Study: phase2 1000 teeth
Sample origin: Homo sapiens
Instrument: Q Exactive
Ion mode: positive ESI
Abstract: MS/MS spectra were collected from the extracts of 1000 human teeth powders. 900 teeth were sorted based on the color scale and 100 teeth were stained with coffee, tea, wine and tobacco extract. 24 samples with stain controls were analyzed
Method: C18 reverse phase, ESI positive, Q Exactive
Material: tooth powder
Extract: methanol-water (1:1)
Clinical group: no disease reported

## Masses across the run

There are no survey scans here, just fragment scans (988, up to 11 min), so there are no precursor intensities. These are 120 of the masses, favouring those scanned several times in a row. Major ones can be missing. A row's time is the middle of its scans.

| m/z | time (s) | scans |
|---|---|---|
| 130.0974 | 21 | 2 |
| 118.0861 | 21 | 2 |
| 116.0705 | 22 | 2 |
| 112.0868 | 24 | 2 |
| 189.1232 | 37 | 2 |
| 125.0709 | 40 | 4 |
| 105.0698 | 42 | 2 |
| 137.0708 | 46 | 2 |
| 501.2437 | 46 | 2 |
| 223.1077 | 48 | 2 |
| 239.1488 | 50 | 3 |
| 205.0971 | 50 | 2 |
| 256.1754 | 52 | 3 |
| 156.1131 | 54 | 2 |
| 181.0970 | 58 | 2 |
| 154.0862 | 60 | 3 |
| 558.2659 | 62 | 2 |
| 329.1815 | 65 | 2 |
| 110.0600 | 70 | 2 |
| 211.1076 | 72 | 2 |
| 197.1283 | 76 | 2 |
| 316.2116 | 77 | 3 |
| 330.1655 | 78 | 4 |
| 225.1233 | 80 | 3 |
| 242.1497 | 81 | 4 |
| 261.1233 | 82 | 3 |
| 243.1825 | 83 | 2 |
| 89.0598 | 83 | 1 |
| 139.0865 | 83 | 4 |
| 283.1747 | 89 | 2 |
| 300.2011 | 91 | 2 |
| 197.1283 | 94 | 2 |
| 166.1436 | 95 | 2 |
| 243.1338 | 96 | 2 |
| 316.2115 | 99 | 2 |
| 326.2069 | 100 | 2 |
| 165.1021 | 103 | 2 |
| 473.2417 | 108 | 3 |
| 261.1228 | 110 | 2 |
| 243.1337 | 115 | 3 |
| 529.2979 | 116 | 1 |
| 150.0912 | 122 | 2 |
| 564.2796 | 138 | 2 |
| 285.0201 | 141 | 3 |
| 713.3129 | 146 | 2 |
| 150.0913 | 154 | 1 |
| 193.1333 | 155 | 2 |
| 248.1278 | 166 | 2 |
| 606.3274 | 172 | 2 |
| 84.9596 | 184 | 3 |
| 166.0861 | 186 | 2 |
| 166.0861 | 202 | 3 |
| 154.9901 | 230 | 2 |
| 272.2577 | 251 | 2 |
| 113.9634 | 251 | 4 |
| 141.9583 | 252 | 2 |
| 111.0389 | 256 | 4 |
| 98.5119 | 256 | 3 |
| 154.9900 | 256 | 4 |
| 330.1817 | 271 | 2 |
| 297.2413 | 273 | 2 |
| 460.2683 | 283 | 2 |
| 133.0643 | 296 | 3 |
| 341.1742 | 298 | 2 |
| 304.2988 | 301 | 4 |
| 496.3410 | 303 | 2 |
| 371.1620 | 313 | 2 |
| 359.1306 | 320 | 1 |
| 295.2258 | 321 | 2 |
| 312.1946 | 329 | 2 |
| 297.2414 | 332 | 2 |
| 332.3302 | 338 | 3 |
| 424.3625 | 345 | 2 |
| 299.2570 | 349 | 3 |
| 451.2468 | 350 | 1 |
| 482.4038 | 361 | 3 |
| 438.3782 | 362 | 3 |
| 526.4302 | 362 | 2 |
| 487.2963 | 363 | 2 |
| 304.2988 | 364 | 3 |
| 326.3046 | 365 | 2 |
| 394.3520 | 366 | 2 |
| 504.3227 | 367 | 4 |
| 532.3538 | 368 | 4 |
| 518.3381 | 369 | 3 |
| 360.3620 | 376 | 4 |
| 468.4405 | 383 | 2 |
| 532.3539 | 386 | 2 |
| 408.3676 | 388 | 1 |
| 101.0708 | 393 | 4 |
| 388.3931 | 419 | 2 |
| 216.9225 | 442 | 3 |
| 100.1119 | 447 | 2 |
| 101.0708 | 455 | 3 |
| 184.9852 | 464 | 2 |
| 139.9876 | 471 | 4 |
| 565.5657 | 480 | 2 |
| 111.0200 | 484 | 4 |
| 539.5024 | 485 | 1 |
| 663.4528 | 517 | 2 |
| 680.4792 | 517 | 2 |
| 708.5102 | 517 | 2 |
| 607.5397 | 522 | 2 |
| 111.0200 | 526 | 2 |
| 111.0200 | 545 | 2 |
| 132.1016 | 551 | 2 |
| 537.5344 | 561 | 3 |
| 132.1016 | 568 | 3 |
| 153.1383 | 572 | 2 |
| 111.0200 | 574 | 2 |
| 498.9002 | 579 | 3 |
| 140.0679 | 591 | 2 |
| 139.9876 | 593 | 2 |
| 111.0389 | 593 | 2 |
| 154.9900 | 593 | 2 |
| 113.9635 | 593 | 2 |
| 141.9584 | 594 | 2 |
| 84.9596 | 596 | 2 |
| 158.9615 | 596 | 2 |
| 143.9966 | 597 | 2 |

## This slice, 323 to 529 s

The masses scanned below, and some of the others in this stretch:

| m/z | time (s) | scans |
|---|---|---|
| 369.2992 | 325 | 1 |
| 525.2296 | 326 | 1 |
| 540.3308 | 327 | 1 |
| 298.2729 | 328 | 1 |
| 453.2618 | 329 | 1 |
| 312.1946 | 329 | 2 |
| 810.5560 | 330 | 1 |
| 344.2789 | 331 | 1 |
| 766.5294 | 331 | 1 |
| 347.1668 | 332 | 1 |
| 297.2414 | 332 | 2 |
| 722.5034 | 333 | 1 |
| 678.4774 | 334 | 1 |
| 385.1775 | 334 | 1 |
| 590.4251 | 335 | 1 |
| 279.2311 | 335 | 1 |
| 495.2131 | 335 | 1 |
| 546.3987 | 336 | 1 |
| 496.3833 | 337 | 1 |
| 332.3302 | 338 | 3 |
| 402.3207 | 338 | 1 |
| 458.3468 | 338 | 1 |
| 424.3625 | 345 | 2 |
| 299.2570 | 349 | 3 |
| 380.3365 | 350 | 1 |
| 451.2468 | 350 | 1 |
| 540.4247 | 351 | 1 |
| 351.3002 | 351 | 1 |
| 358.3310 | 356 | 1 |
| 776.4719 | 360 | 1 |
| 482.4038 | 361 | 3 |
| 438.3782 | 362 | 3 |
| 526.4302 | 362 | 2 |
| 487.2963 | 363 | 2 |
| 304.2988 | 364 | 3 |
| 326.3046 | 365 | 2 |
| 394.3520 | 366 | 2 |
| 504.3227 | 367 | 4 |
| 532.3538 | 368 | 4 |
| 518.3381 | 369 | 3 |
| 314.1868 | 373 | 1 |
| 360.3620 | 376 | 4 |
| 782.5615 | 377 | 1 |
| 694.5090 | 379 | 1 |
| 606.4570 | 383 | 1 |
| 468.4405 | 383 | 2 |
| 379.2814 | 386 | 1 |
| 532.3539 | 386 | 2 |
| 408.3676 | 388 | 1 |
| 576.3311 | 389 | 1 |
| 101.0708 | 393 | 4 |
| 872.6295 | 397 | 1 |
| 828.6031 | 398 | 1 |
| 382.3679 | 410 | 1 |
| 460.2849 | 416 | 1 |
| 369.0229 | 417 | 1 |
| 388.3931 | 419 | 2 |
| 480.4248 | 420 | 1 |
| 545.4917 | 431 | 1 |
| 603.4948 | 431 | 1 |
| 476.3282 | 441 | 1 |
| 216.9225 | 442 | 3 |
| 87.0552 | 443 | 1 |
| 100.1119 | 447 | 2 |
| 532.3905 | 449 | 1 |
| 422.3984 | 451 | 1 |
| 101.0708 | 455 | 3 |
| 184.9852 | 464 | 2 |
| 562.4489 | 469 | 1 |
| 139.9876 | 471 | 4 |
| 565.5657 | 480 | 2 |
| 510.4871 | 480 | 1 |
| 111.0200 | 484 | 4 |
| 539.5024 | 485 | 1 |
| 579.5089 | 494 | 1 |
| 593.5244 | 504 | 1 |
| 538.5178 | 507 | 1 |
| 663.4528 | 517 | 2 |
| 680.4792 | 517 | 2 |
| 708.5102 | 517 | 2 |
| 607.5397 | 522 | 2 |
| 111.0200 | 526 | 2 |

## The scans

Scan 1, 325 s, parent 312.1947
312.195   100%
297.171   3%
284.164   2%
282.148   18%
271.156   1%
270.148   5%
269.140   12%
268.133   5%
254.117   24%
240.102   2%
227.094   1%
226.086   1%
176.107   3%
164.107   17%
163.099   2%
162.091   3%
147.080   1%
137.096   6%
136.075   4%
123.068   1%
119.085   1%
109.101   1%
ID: Tentatively CC1=CC(=O)C(C(C)C)=CC1=Nc1cc(C(C)C)c(O)cc1C or a related isomer (C20H25NO2, [M+H]+).
Candidates for C20H25NO2 [M+H]+, with the chance of each:
- CC1=CC(=O)C(C(C)C)=CC1=Nc1cc(C(C)C)c(O)cc1C (0.41)
- not listed (0.59)
Peaks:
- 109.101: C8H13+
- 119.085: C9H11+
- 136.075: C8H10NO+
- 137.096: C9H13O+
- 147.080: C10H11O+
- 162.091: C10H12NO+
- 164.107: C10H14NO+
- 176.107: C11H14NO+
- 226.086: C14H12NO2+ (loss of C6H14)
- 240.102: C15H14NO2+ (loss of C5H12)
- 254.117: C16H16NO2+ (loss of C4H10)
- 268.133: C17H18NO2+ (loss of C3H8)
- 269.140: C17H19NO2+•
- 270.148: C17H20NO2+ (loss of C3H6)
- 282.148: C18H20NO2+ (loss of C2H6)
- 284.164: C18H22NO2+ (loss of C2H4)
- 297.171: C19H23NO2+•
- 312.195: C20H26NO2+ precursor

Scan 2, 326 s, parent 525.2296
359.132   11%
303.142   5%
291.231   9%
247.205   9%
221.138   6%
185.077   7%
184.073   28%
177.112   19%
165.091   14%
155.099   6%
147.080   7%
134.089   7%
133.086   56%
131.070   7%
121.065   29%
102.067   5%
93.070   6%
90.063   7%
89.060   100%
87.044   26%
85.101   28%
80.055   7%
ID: Best ion formula, uncertain: C22H33N6O9+. The call may need more than this one scan.
Peaks:
- 85.101: C6H13+
- 87.044: C4H7O2+
- 89.060: C4H9O2+
- 93.070: C7H9+
- 121.065: C8H9O+
- 131.070: C6H11O3+
- 133.086: C6H13O3+
- 147.080: C10H11O+
- 165.091: C10H13O2+
- 177.112: C8H17O4+
- 221.138: C10H21O5+
- 247.205: C17H27O+
- 303.142: C10H19N6O5+

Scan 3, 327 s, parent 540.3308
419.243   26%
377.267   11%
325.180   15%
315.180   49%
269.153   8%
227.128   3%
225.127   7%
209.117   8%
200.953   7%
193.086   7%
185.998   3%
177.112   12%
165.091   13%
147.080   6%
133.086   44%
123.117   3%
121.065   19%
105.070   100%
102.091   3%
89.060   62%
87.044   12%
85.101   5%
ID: By mass alone: 165.091 C10H13O2+, 133.086 C6H13O3+, 105.070 C8H9+, 89.060 C4H9O2+, 87.044 C4H7O2+, 85.101 C6H13+. Often a marker: 133.086 (polyethylene glycol unit), 89.060 (polyethylene glycol unit); isomers are possible.

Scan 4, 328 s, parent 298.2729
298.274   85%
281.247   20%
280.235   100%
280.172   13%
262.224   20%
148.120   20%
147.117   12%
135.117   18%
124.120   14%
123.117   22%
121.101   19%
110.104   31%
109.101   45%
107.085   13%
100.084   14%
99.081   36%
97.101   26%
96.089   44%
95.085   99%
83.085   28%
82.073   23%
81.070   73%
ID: Ion formula C18H36NO2+; adduct and structure open.
Peaks:
- 81.070: C6H9+
- 83.085: C6H11+
- 95.085: C7H11+
- 97.101: C7H13+
- 99.081: C6H11O+
- 107.085: C8H11+
- 109.101: C8H13+
- 121.101: C9H13+
- 123.117: C9H15+
- 135.117: C10H15+
- 147.117: C11H15+
- 281.247: C18H33O2+ (loss of NH3)
- 298.274: C18H36NO2+ precursor

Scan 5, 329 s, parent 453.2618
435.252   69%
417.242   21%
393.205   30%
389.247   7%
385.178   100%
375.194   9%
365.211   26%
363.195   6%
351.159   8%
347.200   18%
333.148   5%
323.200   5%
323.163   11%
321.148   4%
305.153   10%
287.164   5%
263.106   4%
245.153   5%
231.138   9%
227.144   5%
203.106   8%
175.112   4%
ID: Ion formula C28H37O5+; adduct and structure open.
Peaks:
- 175.112: C12H15O+
- 203.106: C13H15O2+
- 227.144: C16H19O+
- 231.138: C15H19O2+
- 245.153: C16H21O2+
- 263.106: C18H15O2+
- 287.164: C18H23O3+
- 305.153: C21H21O2+
- 321.148: C21H21O3+
- 323.163: C21H23O3+
- 323.200: C22H27O2+
- 347.200: C24H27O2+
- 351.159: C22H23O4+
- 363.195: C24H27O3+ (loss of C4H10O2)
- 365.211: C24H29O3+ (loss of C4H8O2)
- 375.194: C25H27O3+
- 389.247: C27H33O2+ (loss of CH2O2 + H2O)
- 393.205: C25H29O4+ (loss of C3H8O)
- 417.242: C28H33O3+ (loss of 2 H2O)
- 435.252: C28H35O4+ (loss of H2O)

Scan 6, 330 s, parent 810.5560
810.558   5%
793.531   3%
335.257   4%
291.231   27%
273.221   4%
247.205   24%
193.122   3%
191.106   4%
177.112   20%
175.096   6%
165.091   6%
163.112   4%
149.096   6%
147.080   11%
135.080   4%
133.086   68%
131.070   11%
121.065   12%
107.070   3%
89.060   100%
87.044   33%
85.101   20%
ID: Tentatively CCCCCCCCCc1ccc(OCCOCCOCCOCCOCCOCCOCCOCCOCCOCCOCCOCCOCCO)cc1 or a related isomer (C41H76O14, [M+NH4]+). Class: Phenol ethers.
Candidates for C41H76O14 [M+NH4]+, with the chance of each:
- CCCCCCCCCc1ccc(OCCOCCOCCOCCOCCOCCOCCOCCOCCOCCOCCOCCOCCO)cc1 (0.23)
- CCCCCCC(C)(C)c1ccc(OCCOCCOCCOCCOCCOCCOCCOCCOCCOCCOCCOCCOCCO)cc1 (0.05)
- CCC(C)CCC(CC)c1ccc(OCCOCCOCCOCCOCCOCCOCCOCCOCCOCCOCCOCCOCCO)cc1 (0.05)
- CCCCCC(C)(CC)c1ccc(OCCOCCOCCOCCOCCOCCOCCOCCOCCOCCOCCOCCOCCO)cc1 (0.03)
- not listed (0.64)
Peaks:
- 85.101: C6H13+
- 87.044: C4H7O2+
- 89.060: C4H9O2+
- 121.065: C8H9O+
- 131.070: C6H11O3+
- 133.086: C6H13O3+
- 135.080: C9H11O+
- 147.080: C10H11O+
- 149.096: C10H13O+
- 163.112: C11H15O+
- 165.091: C10H13O2+
- 175.096: C8H15O4+
- 177.112: C8H17O4+
- 247.205: C17H27O+
- 273.221: C19H29O+
- 291.231: C19H31O2+
- 810.558: C41H80NO14+ precursor

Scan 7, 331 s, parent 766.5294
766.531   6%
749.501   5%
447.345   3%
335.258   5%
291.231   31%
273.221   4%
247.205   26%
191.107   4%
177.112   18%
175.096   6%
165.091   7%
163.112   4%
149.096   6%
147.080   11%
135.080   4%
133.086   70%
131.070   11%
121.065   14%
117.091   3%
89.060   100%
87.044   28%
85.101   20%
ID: Tentatively CCCCCCCCCc1ccc(OCCOCCOCCOCCOCCOCCOCCOCCOCCOCCOCCOCCO)cc1 or a related isomer (C39H72O13, [M+NH4]+).
Candidates for C39H72O13 [M+NH4]+, with the chance of each:
- CCCCCCCCCc1ccc(OCCOCCOCCOCCOCCOCCOCCOCCOCCOCCOCCOCCO)cc1 (0.33)
- CCCCCCC(C)(C)c1ccc(OCCOCCOCCOCCOCCOCCOCCOCCOCCOCCOCCOCCO)cc1 (0.04)
- not listed (0.63)
Peaks:
- 85.101: C6H13+
- 87.044: C4H7O2+
- 89.060: C4H9O2+
- 121.065: C8H9O+
- 131.070: C6H11O3+
- 133.086: C6H13O3+
- 147.080: C10H11O+
- 149.096: C10H13O+
- 163.112: C11H15O+
- 165.091: C10H13O2+
- 175.096: C8H15O4+
- 177.112: C8H17O4+
- 191.107: C12H15O2+
- 247.205: C17H27O+
- 291.231: C19H31O2+
- 335.258: C21H35O3+
- 749.501: C39H73O13+ (loss of NH3)
- 766.531: C39H76NO13+ precursor

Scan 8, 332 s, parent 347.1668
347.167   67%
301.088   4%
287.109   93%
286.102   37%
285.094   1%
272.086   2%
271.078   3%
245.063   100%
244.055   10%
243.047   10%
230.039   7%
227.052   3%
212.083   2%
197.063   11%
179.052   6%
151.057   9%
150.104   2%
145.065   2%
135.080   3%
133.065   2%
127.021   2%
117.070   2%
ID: Tentative formulas, best first: C20H27O3S+, score 0.43.

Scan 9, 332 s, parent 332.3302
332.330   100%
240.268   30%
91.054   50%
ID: Benzyl-dimethyl-tetradecylammonium, CCCCCCCCCCCCCC[N+](C)(C)Cc1ccccc1 or a close isomer (C23H42N, [M]+). Class: Benzene and substituted derivatives.
Peaks:
- 91.054: C7H7+
- 240.268: C16H34N+ (loss of C7H8)
- 332.330: C23H42N+ precursor

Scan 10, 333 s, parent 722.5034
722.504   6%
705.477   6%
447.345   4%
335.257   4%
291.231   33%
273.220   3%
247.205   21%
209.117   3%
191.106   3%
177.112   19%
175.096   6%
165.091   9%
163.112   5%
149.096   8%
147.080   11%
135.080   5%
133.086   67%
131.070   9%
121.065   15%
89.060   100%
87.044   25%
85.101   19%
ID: Tentatively CCCCCCCCCc1ccc(OCCOCCOCCOCCOCCOCCOCCOCCOCCOCCOCCO)cc1 or a related isomer (C37H68O12, [M+NH4]+). Class: Phenol ethers.
Candidates for C37H68O12 [M+NH4]+, with the chance of each:
- CCCCCCCCCc1ccc(OCCOCCOCCOCCOCCOCCOCCOCCOCCOCCOCCO)cc1 (0.37)
- CCCCCCC(C)(C)c1ccc(OCCOCCOCCOCCOCCOCCOCCOCCOCCOCCOCCO)cc1 (0.11)
- CCC(C)CCC(CC)c1ccc(OCCOCCOCCOCCOCCOCCOCCOCCOCCOCCOCCO)cc1 (0.06)
- not listed (0.46)
Peaks:
- 85.101: C6H13+
- 87.044: C4H7O2+
- 89.060: C4H9O2+
- 121.065: C8H9O+
- 131.070: C6H11O3+
- 133.086: C6H13O3+
- 135.080: C9H11O+
- 147.080: C10H11O+
- 149.096: C10H13O+
- 163.112: C11H15O+
- 165.091: C10H13O2+
- 175.096: C8H15O4+
- 177.112: C8H17O4+
- 247.205: C17H27O+
- 291.231: C19H31O2+
- 335.257: C21H35O3+
- 705.477: C37H69O12+ (loss of NH3)
- 722.504: C37H72NO12+ precursor

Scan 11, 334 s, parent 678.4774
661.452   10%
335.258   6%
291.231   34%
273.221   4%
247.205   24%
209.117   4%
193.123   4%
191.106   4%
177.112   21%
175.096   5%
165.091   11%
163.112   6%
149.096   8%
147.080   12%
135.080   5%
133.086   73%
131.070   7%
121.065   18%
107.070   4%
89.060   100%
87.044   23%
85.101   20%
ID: Tentatively CCCCCCCCCc1ccc(OCCOCCOCCOCCOCCOCCOCCOCCOCCOCCO)cc1 or a related isomer (C35H64O11, [M+NH4]+). Class: Phenol ethers.
Candidates for C35H64O11 [M+NH4]+, with the chance of each:
- CCCCCCCCCc1ccc(OCCOCCOCCOCCOCCOCCOCCOCCOCCOCCO)cc1 (0.18)
- CCCCCCC(C)(C)c1ccc(OCCOCCOCCOCCOCCOCCOCCOCCOCCOCCO)cc1 (0.14)
- CC(C)CC(C)CC(C)c1ccc(OCCOCCOCCOCCOCCOCCOCCOCCOCCOCCO)cc1 (0.06)
- not listed (0.62)
Peaks:
- 85.101: C6H13+
- 87.044: C4H7O2+
- 89.060: C4H9O2+
- 121.065: C8H9O+
- 131.070: C6H11O3+
- 133.086: C6H13O3+
- 135.080: C9H11O+
- 147.080: C10H11O+
- 149.096: C10H13O+
- 163.112: C11H15O+
- 165.091: C10H13O2+
- 175.096: C8H15O4+
- 177.112: C8H17O4+
- 209.117: C12H17O3+
- 247.205: C17H27O+
- 291.231: C19H31O2+
- 335.258: C21H35O3+
- 661.452: C35H65O11+ (loss of NH3)

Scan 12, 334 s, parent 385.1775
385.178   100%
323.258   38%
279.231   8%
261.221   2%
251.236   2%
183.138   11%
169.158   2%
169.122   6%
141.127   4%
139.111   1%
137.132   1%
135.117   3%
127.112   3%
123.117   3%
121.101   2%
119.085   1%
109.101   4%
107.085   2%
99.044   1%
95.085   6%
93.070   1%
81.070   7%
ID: By mass alone: 169.122 C10H17O2+, 141.127 C9H17O+, 135.117 C10H15+, 127.112 C8H15O+, 123.117 C9H15+, 121.101 C9H13+, 109.101 C8H13+, 95.085 C7H11+, 81.070 C6H9+.

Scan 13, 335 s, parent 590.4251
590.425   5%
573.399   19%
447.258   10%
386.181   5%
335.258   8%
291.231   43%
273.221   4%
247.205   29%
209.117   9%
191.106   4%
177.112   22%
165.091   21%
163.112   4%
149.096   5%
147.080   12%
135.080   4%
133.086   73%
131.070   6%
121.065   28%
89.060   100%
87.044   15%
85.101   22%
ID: Tentatively CCCCCCCCCc1ccc(OCCOCCOCCOCCOCCOCCOCCOCCO)cc1 or a related isomer (C31H56O9, [M+NH4]+). Class: Phenol ethers.
Candidates for C31H56O9 [M+NH4]+, with the chance of each:
- CCCCCCCCCc1ccc(OCCOCCOCCOCCOCCOCCOCCOCCO)cc1 (0.30)
- CCCCCCC(C)(C)c1ccc(OCCOCCOCCOCCOCCOCCOCCOCCO)cc1 (0.20)
- not listed (0.50)
Peaks:
- 85.101: C6H13+
- 87.044: C4H7O2+
- 121.065: C8H9O+
- 131.070: C6H11O3+
- 147.080: C10H11O+
- 149.096: C10H13O+
- 163.112: C11H15O+
- 165.091: C10H13O2+
- 209.117: C12H17O3+
- 247.205: C17H27O+
- 291.231: C19H31O2+
- 447.258: C22H39O9+
- 573.399: C31H57O9+ (loss of NH3)
- 590.425: C31H60NO9+ precursor

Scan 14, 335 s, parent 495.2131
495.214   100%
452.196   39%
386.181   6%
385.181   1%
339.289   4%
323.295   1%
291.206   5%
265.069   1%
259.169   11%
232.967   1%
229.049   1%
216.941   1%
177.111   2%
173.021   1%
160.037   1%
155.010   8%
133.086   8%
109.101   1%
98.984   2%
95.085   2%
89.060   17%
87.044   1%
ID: By mass alone: 133.086 C6H13O3+, 89.060 C4H9O2+. Often a marker: 133.086 (polyethylene glycol unit), 89.060 (polyethylene glycol unit); isomers are possible.

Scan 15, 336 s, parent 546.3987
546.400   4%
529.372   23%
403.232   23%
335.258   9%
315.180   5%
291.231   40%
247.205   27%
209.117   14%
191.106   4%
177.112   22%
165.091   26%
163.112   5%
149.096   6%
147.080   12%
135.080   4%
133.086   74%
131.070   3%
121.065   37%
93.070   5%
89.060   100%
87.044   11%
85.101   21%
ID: Tentatively CCCCCCCCCc1ccc(OCCOCCOCCOCCOCCOCCOCCO)cc1 or a related isomer (C29H52O8, [M+NH4]+). Class: Benzene and substituted derivatives.
Candidates for C29H52O8 [M+NH4]+, with the chance of each:
- CCCCCCCCCc1ccc(OCCOCCOCCOCCOCCOCCOCCO)cc1 (0.22)
- CCCCCCC(C)(C)c1ccc(OCCOCCOCCOCCOCCOCCOCCO)cc1 (0.18)
- not listed (0.60)
Peaks:
- 85.101: C6H13+
- 87.044: C4H7O2+
- 93.070: C7H9+
- 121.065: C8H9O+
- 135.080: C9H11O+
- 147.080: C10H11O+
- 149.096: C10H13O+
- 163.112: C11H15O+
- 165.091: C10H13O2+
- 191.106: C12H15O2+
- 209.117: C12H17O3+
- 247.205: C17H27O+
- 291.231: C19H31O2+
- 315.180: C16H27O6+
- 403.232: C20H35O8+
- 529.372: C29H53O8+ (loss of NH3)
- 546.400: C29H56NO8+ precursor

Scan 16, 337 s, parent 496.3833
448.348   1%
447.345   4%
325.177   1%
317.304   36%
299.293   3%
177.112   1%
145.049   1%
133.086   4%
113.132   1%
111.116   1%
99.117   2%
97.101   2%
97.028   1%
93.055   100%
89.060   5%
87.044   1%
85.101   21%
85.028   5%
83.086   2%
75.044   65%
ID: Best ion formula, uncertain: C25H54NO8+. The call may need more than this one scan.
Peaks:
- 75.044: C3H7O2+
- 85.028: C4H5O2+
- 85.101: C6H13+
- 89.060: C4H9O2+
- 93.055: C3H9O3+
- 133.086: C6H13O3+
- 317.304: C19H41O3+

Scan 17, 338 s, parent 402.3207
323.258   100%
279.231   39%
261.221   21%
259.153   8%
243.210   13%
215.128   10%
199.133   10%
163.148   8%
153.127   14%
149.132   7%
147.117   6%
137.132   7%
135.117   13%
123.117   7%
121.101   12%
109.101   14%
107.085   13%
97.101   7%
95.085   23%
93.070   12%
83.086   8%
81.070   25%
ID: C22H44NO5+; most likely C22H40O5 as [M+NH4]+. No structure assigned. Class: Fatty Acyls.
Candidates for C22H40O5 [M+NH4]+, with the chance of each:
- CCCCCC=CCC1OC1CCCCCCCC(=O)OCCOCCO (in silico) (0.07)
- CCCCCC1OC1CC=CCCCCCCCC(=O)OCCOCCO (in silico) (0.03)
- not listed (0.90)
Peaks:
- 81.070: C6H9+
- 83.086: C6H11+
- 93.070: C7H9+
- 95.085: C7H11+
- 97.101: C7H13+
- 107.085: C8H11+
- 109.101: C8H13+
- 121.101: C9H13+
- 123.117: C9H15+
- 135.117: C10H15+
- 137.132: C10H17+
- 147.117: C11H15+
- 149.132: C11H17+
- 153.127: C10H17O+
- 163.148: C12H19+
- 199.133: C11H19O3+
- 215.128: C11H19O4+
- 259.153: C13H23O5+
- 323.258: C20H35O3+

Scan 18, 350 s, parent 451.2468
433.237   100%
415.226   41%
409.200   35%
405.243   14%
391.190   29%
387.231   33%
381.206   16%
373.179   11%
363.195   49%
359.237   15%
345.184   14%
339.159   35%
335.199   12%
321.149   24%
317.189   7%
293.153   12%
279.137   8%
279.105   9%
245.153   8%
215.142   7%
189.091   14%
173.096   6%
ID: Ion formula C28H35O5+; adduct and structure open.
Peaks:
- 173.096: C12H13O+
- 189.091: C12H13O2+
- 215.142: C15H19O+
- 245.153: C16H21O2+
- 279.137: C19H19O2+
- 293.153: C20H21O2+
- 317.189: C23H25O+
- 321.149: C21H21O3+
- 335.199: C23H27O2+
- 339.159: C21H23O4+
- 345.184: C24H25O2+
- 359.237: C26H31O+ (loss of C2H4O4)
- 363.195: C24H27O3+ (loss of C4H8O2)
- 373.179: C25H25O3+
- 381.206: C24H29O4+ (loss of C4H6O)
- 387.231: C27H31O2+ (loss of CH2O2 + H2O)
- 391.190: C25H27O4+ (loss of C3H8O)
- 405.243: C27H33O3+ (loss of CH2O2)
- 409.200: C25H29O5+ (loss of C3H6)
- 415.226: C28H31O3+ (loss of 2 H2O)
- 433.237: C28H33O4+ (loss of H2O)

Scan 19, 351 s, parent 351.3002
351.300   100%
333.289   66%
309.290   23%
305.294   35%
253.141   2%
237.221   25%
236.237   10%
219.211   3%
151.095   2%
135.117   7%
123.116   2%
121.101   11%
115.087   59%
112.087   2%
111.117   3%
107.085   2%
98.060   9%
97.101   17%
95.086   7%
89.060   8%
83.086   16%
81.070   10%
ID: A weak lead: FA 16:1 amide of ornithine, C21H40N2O3, [M+H-H2O]+.
Peaks:
- 81.070: C6H9+
- 83.086: C6H11+
- 95.086: C7H11+
- 97.101: C7H13+
- 98.060: C5H8NO+
- 115.087: C5H11N2O+
- 121.101: C9H13+
- 135.117: C10H15+
- 219.211: C16H27+
- 236.237: C16H30N+
- 237.221: C16H29O+
- 305.294: C20H37N2+ (loss of CH2O2)
- 309.290: C19H37N2O+ (loss of C2H2O)
- 333.289: C21H37N2O+ (loss of H2O)
- 351.300: C21H39N2O2+ precursor

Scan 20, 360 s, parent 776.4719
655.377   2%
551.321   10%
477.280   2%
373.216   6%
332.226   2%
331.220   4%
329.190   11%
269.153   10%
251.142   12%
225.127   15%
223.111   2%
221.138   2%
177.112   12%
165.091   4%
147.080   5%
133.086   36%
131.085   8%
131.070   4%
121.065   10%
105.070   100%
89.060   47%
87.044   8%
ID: By mass alone: 133.086 C6H13O3+, 131.085 C10H11+, 105.070 C8H9+, 89.060 C4H9O2+, 87.044 C4H7O2+. Often a marker: 133.086 (polyethylene glycol unit), 89.060 (polyethylene glycol unit); isomers are possible.

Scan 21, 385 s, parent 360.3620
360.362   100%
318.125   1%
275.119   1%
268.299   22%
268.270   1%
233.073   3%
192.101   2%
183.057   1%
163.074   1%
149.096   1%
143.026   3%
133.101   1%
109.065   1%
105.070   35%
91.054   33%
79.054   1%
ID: Cetalkonium, CCCCCCCCCCCCCCCC[N+](C)(C)Cc1ccccc1 or a close isomer (C25H46N, [M]+). Class: Benzene and substituted derivatives.
Peaks:
- 91.054: C7H7+
- 105.070: C8H9+
- 268.299: C18H38N+ (loss of C7H8)
- 360.362: C25H46N+ precursor

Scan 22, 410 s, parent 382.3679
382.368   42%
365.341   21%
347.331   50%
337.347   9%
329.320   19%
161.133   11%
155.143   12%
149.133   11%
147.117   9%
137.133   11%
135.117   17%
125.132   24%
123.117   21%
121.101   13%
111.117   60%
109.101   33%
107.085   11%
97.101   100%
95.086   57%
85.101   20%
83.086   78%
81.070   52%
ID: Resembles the [M+H]+ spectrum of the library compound (NCCCCCCCCCCCCCCCC(=O)C1CCCCC1, m/z 338.3417); the precursor differs by +C2H4O. Likely C24H47NO2, observed as [M+H]+. The formula is firmer than the structure.
Peaks:
- 81.070: C6H9+
- 83.086: C6H11+
- 85.101: C6H13+
- 95.086: C7H11+
- 97.101: C7H13+
- 107.085: C8H11+
- 109.101: C8H13+
- 111.117: C8H15+
- 121.101: C9H13+
- 123.117: C9H15+
- 125.132: C9H17+
- 135.117: C10H15+
- 149.133: C11H17+
- 155.143: C10H19O+
- 347.331: C24H43O+ (loss of H2O + NH3)
- 365.341: C24H45O2+ (loss of NH3)
- 382.368: C24H48NO2+ precursor

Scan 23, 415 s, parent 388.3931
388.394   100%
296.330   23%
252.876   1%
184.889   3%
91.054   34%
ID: N-Benzyldimethylstearyl ammonium, CCCCCCCCCCCCCCCCCC[N+](C)(C)Cc1ccccc1 or a close isomer (C27H50N, [M]+). Class: Benzene and substituted derivatives.
Peaks:
- 91.054: C7H7+
- 296.330: C20H42N+ (loss of C7H8)
- 388.394: C27H50N+ precursor

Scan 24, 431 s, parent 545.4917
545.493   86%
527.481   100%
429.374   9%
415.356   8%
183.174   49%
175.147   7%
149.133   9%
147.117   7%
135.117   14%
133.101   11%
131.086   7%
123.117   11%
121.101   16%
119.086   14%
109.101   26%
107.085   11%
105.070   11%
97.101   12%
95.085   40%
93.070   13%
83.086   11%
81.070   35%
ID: A weak lead: FA 36:3;O2, C36H66O4, [M+H-H2O]+.
Peaks:
- 81.070: C6H9+
- 83.086: C6H11+
- 93.070: C7H9+
- 95.085: C7H11+
- 97.101: C7H13+
- 105.070: C8H9+
- 107.085: C8H11+
- 109.101: C8H13+
- 119.086: C9H11+
- 121.101: C9H13+
- 123.117: C9H15+
- 131.086: C10H11+
- 133.101: C10H13+
- 135.117: C10H15+
- 147.117: C11H15+
- 149.133: C11H17+
- 175.147: C13H19+
- 183.174: C12H23O+
- 415.356: C28H47O2+
- 429.374: C29H49O2+
- 527.481: C36H63O2+ (loss of H2O)
- 545.493: C36H65O3+ precursor

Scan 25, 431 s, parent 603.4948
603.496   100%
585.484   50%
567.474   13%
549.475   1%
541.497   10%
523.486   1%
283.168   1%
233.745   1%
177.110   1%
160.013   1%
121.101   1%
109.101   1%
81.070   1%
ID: Best ion formula, uncertain: C36H68NaO5+. This ion alone may not settle the call.
Peaks:
- 541.497: C35H66NaO2+ (loss of CH2O3)
- 585.484: C36H66NaO4+ (loss of H2O)
- 603.496: C36H68NaO5+ precursor

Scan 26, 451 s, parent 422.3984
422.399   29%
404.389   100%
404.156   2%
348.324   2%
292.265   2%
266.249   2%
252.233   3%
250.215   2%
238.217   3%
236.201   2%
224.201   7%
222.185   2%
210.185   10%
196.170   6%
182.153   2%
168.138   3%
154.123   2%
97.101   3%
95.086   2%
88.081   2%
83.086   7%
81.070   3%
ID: Ion formula C27H52NO2+; adduct and structure open.
Peaks:
- 83.086: C6H11+
- 196.170: C12H22NO+
- 210.185: C13H24NO+
- 224.201: C14H26NO+
- 404.389: C27H50NO+ (loss of H2O)
- 422.399: C27H52NO2+ precursor

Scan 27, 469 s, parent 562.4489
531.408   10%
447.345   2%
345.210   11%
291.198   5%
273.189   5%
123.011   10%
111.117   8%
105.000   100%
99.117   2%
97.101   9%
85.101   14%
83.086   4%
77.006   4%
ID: C31H64NO5S+; most likely C31H60O5S as [M+NH4]+. No structure assigned. Class: Carboxylic acids and derivatives.
Peaks:
- 83.086: C6H11+
- 85.101: C6H13+
- 97.101: C7H13+
- 105.000: C3H5O2S+
- 111.117: C8H15+
- 123.011: C3H7O3S+
- 273.189: C15H29O2S+
- 291.198: C15H31O3S+
- 531.408: C30H59O5S+ (loss of CH5N)

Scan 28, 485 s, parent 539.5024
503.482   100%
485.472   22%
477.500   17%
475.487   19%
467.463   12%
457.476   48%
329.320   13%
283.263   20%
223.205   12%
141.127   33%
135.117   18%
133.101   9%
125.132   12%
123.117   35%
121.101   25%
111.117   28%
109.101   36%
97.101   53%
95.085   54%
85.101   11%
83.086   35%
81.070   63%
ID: Ion formula C34H67O4+; adduct and structure open.
Peaks:
- 81.070: C6H9+
- 83.086: C6H11+
- 85.101: C6H13+
- 95.085: C7H11+
- 97.101: C7H13+
- 109.101: C8H13+
- 111.117: C8H15+
- 121.101: C9H13+
- 123.117: C9H15+
- 125.132: C9H17+
- 133.101: C10H13+
- 135.117: C10H15+
- 141.127: C9H17O+
- 223.205: C15H27O+
- 283.263: C18H35O2+
- 457.476: C33H61+
- 467.463: C34H59+
- 475.487: C33H63O+ (loss of CH2O2 + H2O)
- 477.500: C33H65O+ (loss of CH2O3)
- 485.472: C34H61O+ (loss of 3 H2O)
- 503.482: C34H63O2+ (loss of 2 H2O)

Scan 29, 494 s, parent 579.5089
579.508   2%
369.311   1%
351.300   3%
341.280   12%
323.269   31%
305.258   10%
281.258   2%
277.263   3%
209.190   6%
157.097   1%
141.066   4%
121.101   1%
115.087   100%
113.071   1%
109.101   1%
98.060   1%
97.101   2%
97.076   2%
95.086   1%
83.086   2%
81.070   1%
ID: Best ion formula, uncertain: C35H67N2O4+. Class: Carboxylic acids and derivatives.
Peaks:
- 115.087: C5H11N2O+
- 209.190: C14H25O+
- 305.258: C19H33N2O+
- 323.269: C19H35N2O2+
- 341.280: C19H37N2O3+
- 579.508: C35H67N2O4+ precursor

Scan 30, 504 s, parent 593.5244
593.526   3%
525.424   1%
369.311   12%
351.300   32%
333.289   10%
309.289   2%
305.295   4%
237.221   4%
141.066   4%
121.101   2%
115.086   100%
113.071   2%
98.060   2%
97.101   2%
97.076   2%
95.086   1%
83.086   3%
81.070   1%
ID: Tentative formulas, best first: C36H69N2O4+, score 0.88. Assuming C36H69N2O4+: assigned product ions: 369.311 C21H41N2O3+, 351.300 C21H39N2O2+, 333.289 C21H37N2O+, 237.221 C16H29O+, 115.086 C5H11N2O+.

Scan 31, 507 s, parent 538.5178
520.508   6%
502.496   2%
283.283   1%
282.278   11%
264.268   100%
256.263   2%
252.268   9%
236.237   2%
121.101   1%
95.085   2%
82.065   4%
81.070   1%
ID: ceramide; Cer 18:1;O2/16:0; C34H67NO3; [M+H]+.
Peaks:
- 252.268: C17H34N+
- 264.268: C18H34N+
- 282.278: C18H36NO+
- 520.508: C34H66NO2+ (loss of H2O)

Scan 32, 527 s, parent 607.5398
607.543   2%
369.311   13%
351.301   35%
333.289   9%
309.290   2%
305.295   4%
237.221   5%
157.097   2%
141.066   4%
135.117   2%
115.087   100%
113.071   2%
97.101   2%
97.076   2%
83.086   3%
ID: C37H71N2O4+; most likely C37H70N2O4 as [M+H]+. No structure assigned. Class: Carboxylic acids and derivatives.
Candidates, with the chance of each:
- CCCCCCCCCCCCCCCC(=O)OC(CCCCCCCCCCCCC)CC(=O)NC1CCCNC1=O as [M+H]+ (in silico) (0.11)
- CCCCCCCCCCCCCCCC(=O)OC(CCCCCCCCCCCCC)CC(=O)NC(CCCN)C(=O)O as [M+H-H2O]+ (0.04)
- not listed (0.85)
Peaks:
- 115.087: C5H11N2O+
- 141.066: C6H9N2O2+
- 237.221: C16H29O+
- 333.289: C21H37N2O+
- 351.301: C21H39N2O2+
- 369.311: C21H41N2O3+
- 607.543: C37H71N2O4+ precursor

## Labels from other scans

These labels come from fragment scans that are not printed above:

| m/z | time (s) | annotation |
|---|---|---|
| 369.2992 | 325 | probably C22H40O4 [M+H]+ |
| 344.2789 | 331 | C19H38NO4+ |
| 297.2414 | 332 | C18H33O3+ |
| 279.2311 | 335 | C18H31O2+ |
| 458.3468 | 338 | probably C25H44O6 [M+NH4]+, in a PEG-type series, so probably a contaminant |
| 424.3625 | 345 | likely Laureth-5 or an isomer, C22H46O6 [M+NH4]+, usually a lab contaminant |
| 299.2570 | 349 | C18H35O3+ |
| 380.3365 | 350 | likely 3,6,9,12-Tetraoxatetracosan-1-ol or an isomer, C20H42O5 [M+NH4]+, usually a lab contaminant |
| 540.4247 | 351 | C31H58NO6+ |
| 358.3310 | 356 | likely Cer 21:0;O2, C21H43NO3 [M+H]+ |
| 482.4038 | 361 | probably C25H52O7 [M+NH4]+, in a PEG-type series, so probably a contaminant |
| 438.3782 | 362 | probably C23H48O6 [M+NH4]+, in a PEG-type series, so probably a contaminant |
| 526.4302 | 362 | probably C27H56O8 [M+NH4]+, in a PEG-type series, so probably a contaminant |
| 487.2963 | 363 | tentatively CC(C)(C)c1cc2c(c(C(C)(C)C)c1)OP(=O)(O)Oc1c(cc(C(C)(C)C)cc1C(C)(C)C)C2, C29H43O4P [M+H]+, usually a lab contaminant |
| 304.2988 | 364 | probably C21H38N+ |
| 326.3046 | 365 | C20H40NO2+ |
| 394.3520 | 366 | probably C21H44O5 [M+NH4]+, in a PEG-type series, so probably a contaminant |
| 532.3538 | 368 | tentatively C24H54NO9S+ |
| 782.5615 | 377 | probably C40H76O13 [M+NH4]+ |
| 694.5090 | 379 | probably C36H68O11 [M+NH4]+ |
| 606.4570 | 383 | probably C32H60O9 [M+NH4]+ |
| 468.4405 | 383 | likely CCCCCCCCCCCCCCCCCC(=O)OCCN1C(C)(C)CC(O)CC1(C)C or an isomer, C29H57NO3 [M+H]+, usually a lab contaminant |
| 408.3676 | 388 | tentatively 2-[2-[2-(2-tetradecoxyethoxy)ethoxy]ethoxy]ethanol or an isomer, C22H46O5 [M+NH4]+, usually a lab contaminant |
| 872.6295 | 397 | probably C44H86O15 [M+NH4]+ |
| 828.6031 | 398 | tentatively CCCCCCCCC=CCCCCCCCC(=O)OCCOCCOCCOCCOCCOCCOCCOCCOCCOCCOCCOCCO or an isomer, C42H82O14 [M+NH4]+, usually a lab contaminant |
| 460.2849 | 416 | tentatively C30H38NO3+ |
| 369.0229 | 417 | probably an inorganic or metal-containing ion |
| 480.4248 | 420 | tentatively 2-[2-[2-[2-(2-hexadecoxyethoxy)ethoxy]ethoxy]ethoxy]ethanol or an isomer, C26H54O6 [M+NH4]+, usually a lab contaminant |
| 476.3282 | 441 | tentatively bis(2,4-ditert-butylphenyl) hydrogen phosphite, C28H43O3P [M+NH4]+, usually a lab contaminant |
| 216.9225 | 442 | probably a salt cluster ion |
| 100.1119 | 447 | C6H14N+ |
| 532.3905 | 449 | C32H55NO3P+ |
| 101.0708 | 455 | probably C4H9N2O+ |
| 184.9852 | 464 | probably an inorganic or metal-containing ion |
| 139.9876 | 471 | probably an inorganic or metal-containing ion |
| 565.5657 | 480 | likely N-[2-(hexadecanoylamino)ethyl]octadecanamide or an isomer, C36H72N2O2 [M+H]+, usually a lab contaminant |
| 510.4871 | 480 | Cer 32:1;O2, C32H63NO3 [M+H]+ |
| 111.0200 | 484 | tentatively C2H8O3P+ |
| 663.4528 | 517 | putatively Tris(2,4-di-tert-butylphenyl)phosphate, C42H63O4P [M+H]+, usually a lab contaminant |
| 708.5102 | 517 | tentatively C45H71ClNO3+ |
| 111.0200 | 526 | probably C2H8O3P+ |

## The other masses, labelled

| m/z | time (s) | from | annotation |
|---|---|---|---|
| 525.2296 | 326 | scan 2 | tentatively C22H33N6O9+ |
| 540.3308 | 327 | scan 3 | no label |
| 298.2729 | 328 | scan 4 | C18H36NO2+ |
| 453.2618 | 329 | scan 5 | C28H37O5+ |
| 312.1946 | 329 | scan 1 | tentatively CC1=CC(=O)C(C(C)C)=CC1=Nc1cc(C(C)C)c(O)cc1C or an isomer, C20H25NO2 [M+H]+ |
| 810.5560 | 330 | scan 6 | tentatively CCCCCCCCCc1ccc(OCCOCCOCCOCCOCCOCCOCCOCCOCCOCCOCCOCCOCCO)cc1 or an isomer, C41H76O14 [M+NH4]+, usually a lab contaminant |
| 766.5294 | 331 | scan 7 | tentatively CCCCCCCCCc1ccc(OCCOCCOCCOCCOCCOCCOCCOCCOCCOCCOCCOCCO)cc1 or an isomer, C39H72O13 [M+NH4]+, usually a lab contaminant |
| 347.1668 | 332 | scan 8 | no label |
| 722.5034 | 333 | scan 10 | tentatively CCCCCCCCCc1ccc(OCCOCCOCCOCCOCCOCCOCCOCCOCCOCCOCCO)cc1 or an isomer, C37H68O12 [M+NH4]+, usually a lab contaminant |
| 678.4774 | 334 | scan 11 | tentatively CCCCCCCCCc1ccc(OCCOCCOCCOCCOCCOCCOCCOCCOCCOCCO)cc1 or an isomer, C35H64O11 [M+NH4]+, usually a lab contaminant |
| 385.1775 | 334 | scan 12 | no label |
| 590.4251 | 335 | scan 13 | tentatively CCCCCCCCCc1ccc(OCCOCCOCCOCCOCCOCCOCCOCCO)cc1 or an isomer, C31H56O9 [M+NH4]+, usually a lab contaminant |
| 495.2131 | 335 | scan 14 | no label |
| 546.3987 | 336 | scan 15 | tentatively CCCCCCCCCc1ccc(OCCOCCOCCOCCOCCOCCOCCO)cc1 or an isomer, C29H52O8 [M+NH4]+, usually a lab contaminant |
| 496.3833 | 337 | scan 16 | tentatively C25H54NO8+ |
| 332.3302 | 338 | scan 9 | Benzyl-dimethyl-tetradecylammonium or an isomer, C23H42N [M]+, usually a lab contaminant |
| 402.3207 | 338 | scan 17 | probably C22H40O5 [M+NH4]+ |
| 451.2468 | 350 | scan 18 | C28H35O5+ |
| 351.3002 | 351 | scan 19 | tentatively FA 16:1 amide of ornithine, C21H40N2O3 [M+H-H2O]+ |
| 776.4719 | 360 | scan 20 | no label |
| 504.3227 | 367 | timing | probably [M+NH4]+ of the molecule that gives 487.2963 (C29H43O4P), usually a lab contaminant |
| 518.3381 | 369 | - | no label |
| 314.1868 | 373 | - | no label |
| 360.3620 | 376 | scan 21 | Cetalkonium or an isomer, C25H46N [M]+, usually a lab contaminant |
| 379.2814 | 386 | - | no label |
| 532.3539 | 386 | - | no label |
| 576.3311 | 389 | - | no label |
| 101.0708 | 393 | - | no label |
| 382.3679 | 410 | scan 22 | probably C24H47NO2 [M+H]+ |
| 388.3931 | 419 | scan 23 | N-Benzyldimethylstearyl ammonium or an isomer, C27H50N [M]+, usually a lab contaminant |
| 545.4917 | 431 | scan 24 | tentatively FA 36:3;O2, C36H66O4 [M+H-H2O]+ |
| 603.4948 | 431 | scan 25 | tentatively C36H68NaO5+ |
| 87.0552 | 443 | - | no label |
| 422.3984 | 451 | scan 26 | C27H52NO2+ |
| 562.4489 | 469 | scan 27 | probably C31H60O5S [M+NH4]+ |
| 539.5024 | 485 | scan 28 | C34H67O4+ |
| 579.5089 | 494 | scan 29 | tentatively C35H67N2O4+ |
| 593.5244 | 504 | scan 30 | no label |
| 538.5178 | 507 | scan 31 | Cer 18:1;O2/16:0, C34H67NO3 [M+H]+ |
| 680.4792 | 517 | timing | probably [M+NH4]+ of the molecule that gives 663.4528 (putatively Tris(2,4-di-tert-butylphenyl)phosphate), usually a lab contaminant |
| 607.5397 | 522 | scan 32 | probably C37H70N2O4 [M+H]+ |

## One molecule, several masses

- At 363 s, 2 masses probably come from one molecule, tentatively CC(C)(C)c1cc2c(c(C(C)(C)C)c1)OP(=O)(O)Oc1c(cc(C(C)(C)C)cc1C(C)(C)C)C2 (C29H43O4P), usually a lab contaminant: 487.2963 [M+H]+ and 504.3227 [M+NH4]+.
- At 517 s, 2 masses probably come from one molecule, putatively Tris(2,4-di-tert-butylphenyl)phosphate (C42H63O4P), usually a lab contaminant: 663.4528 [M+H]+ and 680.4792 [M+NH4]+.